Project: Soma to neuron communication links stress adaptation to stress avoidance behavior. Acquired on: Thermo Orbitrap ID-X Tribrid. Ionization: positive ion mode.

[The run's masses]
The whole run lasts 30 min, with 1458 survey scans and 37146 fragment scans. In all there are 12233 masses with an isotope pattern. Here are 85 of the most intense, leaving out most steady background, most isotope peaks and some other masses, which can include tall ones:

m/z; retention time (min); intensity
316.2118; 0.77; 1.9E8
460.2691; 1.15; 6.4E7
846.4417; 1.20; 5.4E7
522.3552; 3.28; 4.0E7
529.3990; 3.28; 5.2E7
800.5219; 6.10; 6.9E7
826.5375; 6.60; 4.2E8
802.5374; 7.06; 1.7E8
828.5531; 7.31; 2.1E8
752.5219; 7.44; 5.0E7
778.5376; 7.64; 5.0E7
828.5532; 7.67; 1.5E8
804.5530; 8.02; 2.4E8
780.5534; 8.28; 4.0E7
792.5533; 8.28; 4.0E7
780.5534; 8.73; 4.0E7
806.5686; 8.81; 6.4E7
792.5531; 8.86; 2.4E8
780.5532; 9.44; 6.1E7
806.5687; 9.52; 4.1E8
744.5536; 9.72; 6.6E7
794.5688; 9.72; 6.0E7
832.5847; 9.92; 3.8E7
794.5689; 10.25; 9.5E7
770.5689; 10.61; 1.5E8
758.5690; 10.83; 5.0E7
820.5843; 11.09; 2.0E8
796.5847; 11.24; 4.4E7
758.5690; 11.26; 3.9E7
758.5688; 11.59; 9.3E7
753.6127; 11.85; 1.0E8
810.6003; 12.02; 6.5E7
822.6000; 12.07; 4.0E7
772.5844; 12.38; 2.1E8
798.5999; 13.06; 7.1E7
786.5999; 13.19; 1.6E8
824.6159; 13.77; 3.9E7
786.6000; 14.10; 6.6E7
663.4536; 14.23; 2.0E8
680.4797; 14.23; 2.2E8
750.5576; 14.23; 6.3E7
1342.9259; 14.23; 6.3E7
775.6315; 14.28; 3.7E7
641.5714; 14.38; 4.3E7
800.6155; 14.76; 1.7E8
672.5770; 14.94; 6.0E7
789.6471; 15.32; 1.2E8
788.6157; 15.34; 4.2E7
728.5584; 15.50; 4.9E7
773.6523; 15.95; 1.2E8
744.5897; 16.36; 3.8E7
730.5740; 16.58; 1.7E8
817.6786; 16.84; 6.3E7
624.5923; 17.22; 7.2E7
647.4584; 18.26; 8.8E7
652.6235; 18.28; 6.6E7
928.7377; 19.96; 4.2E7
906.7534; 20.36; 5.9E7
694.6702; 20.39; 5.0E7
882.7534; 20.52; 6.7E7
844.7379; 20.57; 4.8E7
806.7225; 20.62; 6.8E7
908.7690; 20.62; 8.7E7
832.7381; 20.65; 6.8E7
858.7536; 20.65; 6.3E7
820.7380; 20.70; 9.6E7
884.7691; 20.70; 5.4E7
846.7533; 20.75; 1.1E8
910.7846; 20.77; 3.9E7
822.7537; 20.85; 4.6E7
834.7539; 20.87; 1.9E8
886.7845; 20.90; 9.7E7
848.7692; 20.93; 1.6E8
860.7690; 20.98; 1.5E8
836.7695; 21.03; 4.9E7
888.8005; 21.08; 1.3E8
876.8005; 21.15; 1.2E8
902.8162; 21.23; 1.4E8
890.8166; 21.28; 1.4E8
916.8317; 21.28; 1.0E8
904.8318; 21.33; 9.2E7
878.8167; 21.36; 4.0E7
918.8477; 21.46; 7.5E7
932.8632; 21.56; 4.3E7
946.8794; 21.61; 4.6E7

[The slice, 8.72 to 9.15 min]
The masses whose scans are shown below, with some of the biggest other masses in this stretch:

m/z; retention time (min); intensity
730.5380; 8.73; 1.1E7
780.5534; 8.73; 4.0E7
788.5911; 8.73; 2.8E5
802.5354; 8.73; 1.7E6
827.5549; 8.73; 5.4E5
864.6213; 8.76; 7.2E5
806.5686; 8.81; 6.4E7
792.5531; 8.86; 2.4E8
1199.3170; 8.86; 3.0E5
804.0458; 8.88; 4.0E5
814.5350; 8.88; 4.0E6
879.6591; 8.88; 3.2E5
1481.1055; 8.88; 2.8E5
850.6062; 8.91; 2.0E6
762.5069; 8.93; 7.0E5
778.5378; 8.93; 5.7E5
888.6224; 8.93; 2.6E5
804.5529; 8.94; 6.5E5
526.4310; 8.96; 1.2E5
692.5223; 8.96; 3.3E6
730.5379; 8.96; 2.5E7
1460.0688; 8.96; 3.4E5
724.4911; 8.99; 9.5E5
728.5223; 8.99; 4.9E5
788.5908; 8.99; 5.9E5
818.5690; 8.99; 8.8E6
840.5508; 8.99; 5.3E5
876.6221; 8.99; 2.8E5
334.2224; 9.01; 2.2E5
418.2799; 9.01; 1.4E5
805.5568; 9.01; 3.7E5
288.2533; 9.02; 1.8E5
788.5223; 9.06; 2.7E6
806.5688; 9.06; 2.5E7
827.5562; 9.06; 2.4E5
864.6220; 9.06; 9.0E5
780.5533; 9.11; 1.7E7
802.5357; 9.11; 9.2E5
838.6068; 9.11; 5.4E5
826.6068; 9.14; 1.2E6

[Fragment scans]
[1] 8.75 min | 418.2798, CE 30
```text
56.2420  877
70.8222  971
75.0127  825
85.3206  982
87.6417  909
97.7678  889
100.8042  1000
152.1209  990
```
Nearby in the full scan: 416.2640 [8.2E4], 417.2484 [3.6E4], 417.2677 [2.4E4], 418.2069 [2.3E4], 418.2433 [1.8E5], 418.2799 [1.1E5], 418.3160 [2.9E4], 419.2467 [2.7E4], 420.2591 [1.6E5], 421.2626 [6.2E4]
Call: Ion formula probably C21H40NO7+. A better scan would help confirm this. Much of the strong signal is not assigned to this ion. The spectrum may be mixed.

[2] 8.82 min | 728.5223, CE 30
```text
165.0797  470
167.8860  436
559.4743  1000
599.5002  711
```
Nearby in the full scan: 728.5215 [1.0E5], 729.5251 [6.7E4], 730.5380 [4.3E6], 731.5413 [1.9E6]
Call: Ion formula probably C40H75NO8P+.

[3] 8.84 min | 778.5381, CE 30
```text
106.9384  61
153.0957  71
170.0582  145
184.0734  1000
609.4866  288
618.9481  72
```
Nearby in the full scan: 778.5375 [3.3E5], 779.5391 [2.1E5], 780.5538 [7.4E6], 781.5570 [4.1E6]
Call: Lipid: PC 36:6 (C44H76NO8P, [M+H]+).

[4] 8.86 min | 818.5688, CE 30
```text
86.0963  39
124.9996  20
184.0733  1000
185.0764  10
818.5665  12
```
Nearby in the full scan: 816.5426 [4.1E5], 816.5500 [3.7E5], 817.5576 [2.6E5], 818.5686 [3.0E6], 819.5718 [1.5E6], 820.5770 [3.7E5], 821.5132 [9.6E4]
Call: Ion C47H81NO8P+, likely [M+H]+ of C47H80NO8P; structure open. Likely class: Glycerophospholipids.

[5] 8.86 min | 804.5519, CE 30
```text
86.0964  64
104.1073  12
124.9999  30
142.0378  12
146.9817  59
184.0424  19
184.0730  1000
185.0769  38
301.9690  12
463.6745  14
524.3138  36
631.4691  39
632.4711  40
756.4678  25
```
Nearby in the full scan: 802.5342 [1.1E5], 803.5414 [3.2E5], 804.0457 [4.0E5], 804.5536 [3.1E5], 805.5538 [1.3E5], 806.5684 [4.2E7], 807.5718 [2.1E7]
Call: Lipid PC 38:7 (C46H78NO8P, [M+H]+); chains and positions are not fixed.

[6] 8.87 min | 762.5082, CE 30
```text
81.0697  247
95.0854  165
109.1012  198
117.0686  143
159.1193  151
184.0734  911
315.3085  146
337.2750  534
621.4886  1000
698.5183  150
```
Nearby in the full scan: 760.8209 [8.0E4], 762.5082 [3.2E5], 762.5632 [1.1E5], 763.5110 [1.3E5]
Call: The ion is C43H73NO8P+. Likely class: Glycerophospholipids.

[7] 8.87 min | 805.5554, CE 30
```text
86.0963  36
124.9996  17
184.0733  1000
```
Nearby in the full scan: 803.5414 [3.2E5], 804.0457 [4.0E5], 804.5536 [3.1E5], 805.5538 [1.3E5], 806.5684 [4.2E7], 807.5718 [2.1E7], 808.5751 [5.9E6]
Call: Probably PC 38:7, C46H78NO8P, as [M+H]+. The selected precursor is its M+1 isotope peak.

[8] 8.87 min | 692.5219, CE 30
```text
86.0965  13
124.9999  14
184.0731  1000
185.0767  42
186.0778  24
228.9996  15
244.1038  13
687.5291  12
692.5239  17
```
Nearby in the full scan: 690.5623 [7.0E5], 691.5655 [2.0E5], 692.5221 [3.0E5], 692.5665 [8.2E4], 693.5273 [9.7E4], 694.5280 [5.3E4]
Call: [M+H]+ of PC 29:0, C37H74NO8P (rule-based lipid annotation).

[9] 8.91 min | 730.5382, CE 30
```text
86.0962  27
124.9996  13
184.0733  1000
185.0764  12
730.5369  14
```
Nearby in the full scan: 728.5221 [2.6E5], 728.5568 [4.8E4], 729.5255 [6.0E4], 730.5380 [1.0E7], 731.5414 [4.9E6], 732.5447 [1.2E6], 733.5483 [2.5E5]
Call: The ion is C40H77NO8P+. Likely class: Glycerophospholipids.

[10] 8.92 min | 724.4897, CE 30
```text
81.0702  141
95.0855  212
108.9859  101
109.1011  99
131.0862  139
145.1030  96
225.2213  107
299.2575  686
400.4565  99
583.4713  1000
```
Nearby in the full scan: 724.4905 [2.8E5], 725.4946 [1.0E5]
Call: PE 35:5, C40H70NO8P, [M+H]+; phosphatidylethanolamine by its class-specific fragments. Only the total of carbons and double bonds is known.

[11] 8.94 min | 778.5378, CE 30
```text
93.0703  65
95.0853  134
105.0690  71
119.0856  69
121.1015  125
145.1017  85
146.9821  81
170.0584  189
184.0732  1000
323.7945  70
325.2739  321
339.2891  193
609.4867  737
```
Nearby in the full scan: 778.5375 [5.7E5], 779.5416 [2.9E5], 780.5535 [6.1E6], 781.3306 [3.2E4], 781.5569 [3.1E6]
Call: Ion formula probably C44H77NO8P+.

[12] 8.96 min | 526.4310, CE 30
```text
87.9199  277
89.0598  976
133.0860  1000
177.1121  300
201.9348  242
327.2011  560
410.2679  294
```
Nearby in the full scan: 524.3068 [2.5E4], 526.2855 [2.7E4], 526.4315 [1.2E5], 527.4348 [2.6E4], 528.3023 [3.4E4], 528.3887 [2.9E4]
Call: Ion C27H60NO8+, likely [M+NH4]+ of C27H56O8; structure open.
Ranked candidates for C27H56O8 [M+NH4]+: 19% CCCCCCCCCCCCCOCCOCCOCCOCCOCCOCCOCCO; 10% CCCCCCCCCCCC(C)OCCOCCOCCOCCOCCOCCOCCO (in silico); 71% something else

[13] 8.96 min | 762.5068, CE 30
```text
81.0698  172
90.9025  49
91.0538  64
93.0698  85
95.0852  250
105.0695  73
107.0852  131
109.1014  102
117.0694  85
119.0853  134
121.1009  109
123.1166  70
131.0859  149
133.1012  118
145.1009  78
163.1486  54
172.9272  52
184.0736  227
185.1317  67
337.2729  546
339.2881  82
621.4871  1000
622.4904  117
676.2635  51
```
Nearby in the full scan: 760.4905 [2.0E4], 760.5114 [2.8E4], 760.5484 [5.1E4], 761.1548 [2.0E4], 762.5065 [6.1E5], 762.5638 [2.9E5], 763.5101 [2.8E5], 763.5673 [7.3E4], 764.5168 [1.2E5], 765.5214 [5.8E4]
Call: The ion is C43H73NO8P+. Likely class: Glycerophospholipids.

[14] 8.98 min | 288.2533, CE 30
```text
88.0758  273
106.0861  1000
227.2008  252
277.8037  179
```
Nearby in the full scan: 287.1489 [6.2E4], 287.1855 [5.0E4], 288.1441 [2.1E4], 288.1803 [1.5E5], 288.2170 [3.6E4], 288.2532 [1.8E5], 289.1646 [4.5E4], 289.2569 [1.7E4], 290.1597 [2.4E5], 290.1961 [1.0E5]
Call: Lauryl diethanolamide, CCCCCCCCCCCC(=O)N(CCO)CCO or a close isomer (C16H33NO3, [M+H]+). Likely class: Fatty Acyls.
Ranked candidates for C16H33NO3 [M+H]+: 16% Lauryl diethanolamide, CCCCCCCCCCCC(=O)N(CCO)CCO; 84% something else

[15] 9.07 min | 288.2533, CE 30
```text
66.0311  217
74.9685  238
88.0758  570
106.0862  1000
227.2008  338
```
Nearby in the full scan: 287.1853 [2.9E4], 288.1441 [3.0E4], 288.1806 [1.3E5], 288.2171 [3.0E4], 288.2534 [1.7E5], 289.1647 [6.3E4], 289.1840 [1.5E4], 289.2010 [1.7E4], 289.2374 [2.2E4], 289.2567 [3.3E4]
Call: Lauryl diethanolamide, CCCCCCCCCCCC(=O)N(CCO)CCO or a close isomer (C16H33NO3, [M+H]+). Likely class: Fatty Acyls.
Ranked candidates for C16H33NO3 [M+H]+: 16% Lauryl diethanolamide, CCCCCCCCCCCC(=O)N(CCO)CCO; 84% something else

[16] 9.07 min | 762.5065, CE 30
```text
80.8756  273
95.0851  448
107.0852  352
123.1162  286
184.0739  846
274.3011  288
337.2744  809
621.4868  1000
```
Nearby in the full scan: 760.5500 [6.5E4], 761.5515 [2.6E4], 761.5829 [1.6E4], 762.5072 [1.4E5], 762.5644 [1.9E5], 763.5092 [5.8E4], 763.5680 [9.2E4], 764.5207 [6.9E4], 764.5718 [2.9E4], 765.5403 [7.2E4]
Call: The ion is C43H73NO8P+.

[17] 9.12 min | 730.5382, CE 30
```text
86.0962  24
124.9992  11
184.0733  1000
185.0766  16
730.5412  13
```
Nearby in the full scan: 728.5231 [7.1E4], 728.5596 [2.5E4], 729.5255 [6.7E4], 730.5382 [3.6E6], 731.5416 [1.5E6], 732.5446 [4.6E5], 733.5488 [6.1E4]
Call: The ion is C40H77NO8P+. Likely class: Glycerophospholipids.

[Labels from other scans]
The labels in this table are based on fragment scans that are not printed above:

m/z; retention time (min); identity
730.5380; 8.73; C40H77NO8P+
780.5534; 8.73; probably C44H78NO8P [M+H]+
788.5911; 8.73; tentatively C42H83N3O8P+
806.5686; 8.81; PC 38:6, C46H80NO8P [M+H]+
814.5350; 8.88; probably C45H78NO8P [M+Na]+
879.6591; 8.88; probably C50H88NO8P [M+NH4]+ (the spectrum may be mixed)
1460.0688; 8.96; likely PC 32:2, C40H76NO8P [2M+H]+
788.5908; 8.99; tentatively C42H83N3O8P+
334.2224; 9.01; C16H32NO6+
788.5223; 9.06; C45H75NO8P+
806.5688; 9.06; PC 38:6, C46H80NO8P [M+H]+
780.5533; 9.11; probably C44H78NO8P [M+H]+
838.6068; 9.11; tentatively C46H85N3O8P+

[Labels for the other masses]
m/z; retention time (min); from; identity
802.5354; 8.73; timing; probably [M+Na]+ of the molecule that gives 780.5534 (C44H78NO8P)
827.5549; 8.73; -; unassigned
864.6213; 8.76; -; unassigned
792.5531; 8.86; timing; probably [M+H]+ of the molecule that gives 814.5350 (C45H78NO8P)
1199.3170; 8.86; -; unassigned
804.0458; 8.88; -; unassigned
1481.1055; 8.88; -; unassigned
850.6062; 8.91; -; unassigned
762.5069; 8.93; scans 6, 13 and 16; C43H73NO8P+
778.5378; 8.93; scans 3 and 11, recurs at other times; PC 36:6, C44H76NO8P [M+H]+ (perhaps background, or a peak's tail)
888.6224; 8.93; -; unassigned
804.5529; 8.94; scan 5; PC 38:7, C46H78NO8P [M+H]+
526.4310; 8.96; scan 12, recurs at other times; probably C27H56O8 [M+NH4]+ (perhaps background, or a peak's tail)
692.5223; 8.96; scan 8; PC 29:0, C37H74NO8P [M+H]+
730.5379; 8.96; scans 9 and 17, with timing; probably [M+H]+ of the molecule that gives 1460.0688 (likely PC 32:2)
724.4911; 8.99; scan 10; PE 35:5, C40H70NO8P [M+H]+
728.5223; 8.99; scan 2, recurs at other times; tentatively C40H75NO8P+ (perhaps background, or a peak's tail)
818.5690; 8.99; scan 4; probably C47H80NO8P [M+H]+
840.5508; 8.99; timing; probably [M+Na]+ of the molecule that gives 818.5690 (C47H80NO8P)
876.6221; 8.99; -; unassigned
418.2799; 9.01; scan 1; tentatively C21H40NO7+ (the spectrum may be mixed)
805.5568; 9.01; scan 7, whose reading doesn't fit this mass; unassigned
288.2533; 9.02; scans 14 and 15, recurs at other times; Lauryl diethanolamide or an isomer, C16H33NO3 [M+H]+, usually a lab contaminant (perhaps background, or a peak's tail)
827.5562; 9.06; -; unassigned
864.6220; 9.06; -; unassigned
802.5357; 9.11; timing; probably [M+Na]+ of the molecule that gives 780.5533 (C44H78NO8P)
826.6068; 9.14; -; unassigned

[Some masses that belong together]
- At 8.73 min, 2 masses probably come from one molecule, C44H78NO8P: 780.5534 [M+H]+ and 802.5354 [M+Na]+.
- At 8.88 min, 2 masses probably come from one molecule, C45H78NO8P: 814.5350 [M+Na]+ and 792.5531 [M+H]+.
- At 8.96 min, 2 masses probably come from one molecule, likely PC 32:2 (C40H76NO8P): 1460.0688 [2M+H]+ and 730.5379 [M+H]+.
- At 8.99 min, 2 masses probably come from one molecule, C47H80NO8P: 818.5690 [M+H]+ and 840.5508 [M+Na]+.
- At 9.11 min, 2 masses probably come from one molecule, C44H78NO8P: 780.5533 [M+H]+ and 802.5357 [M+Na]+.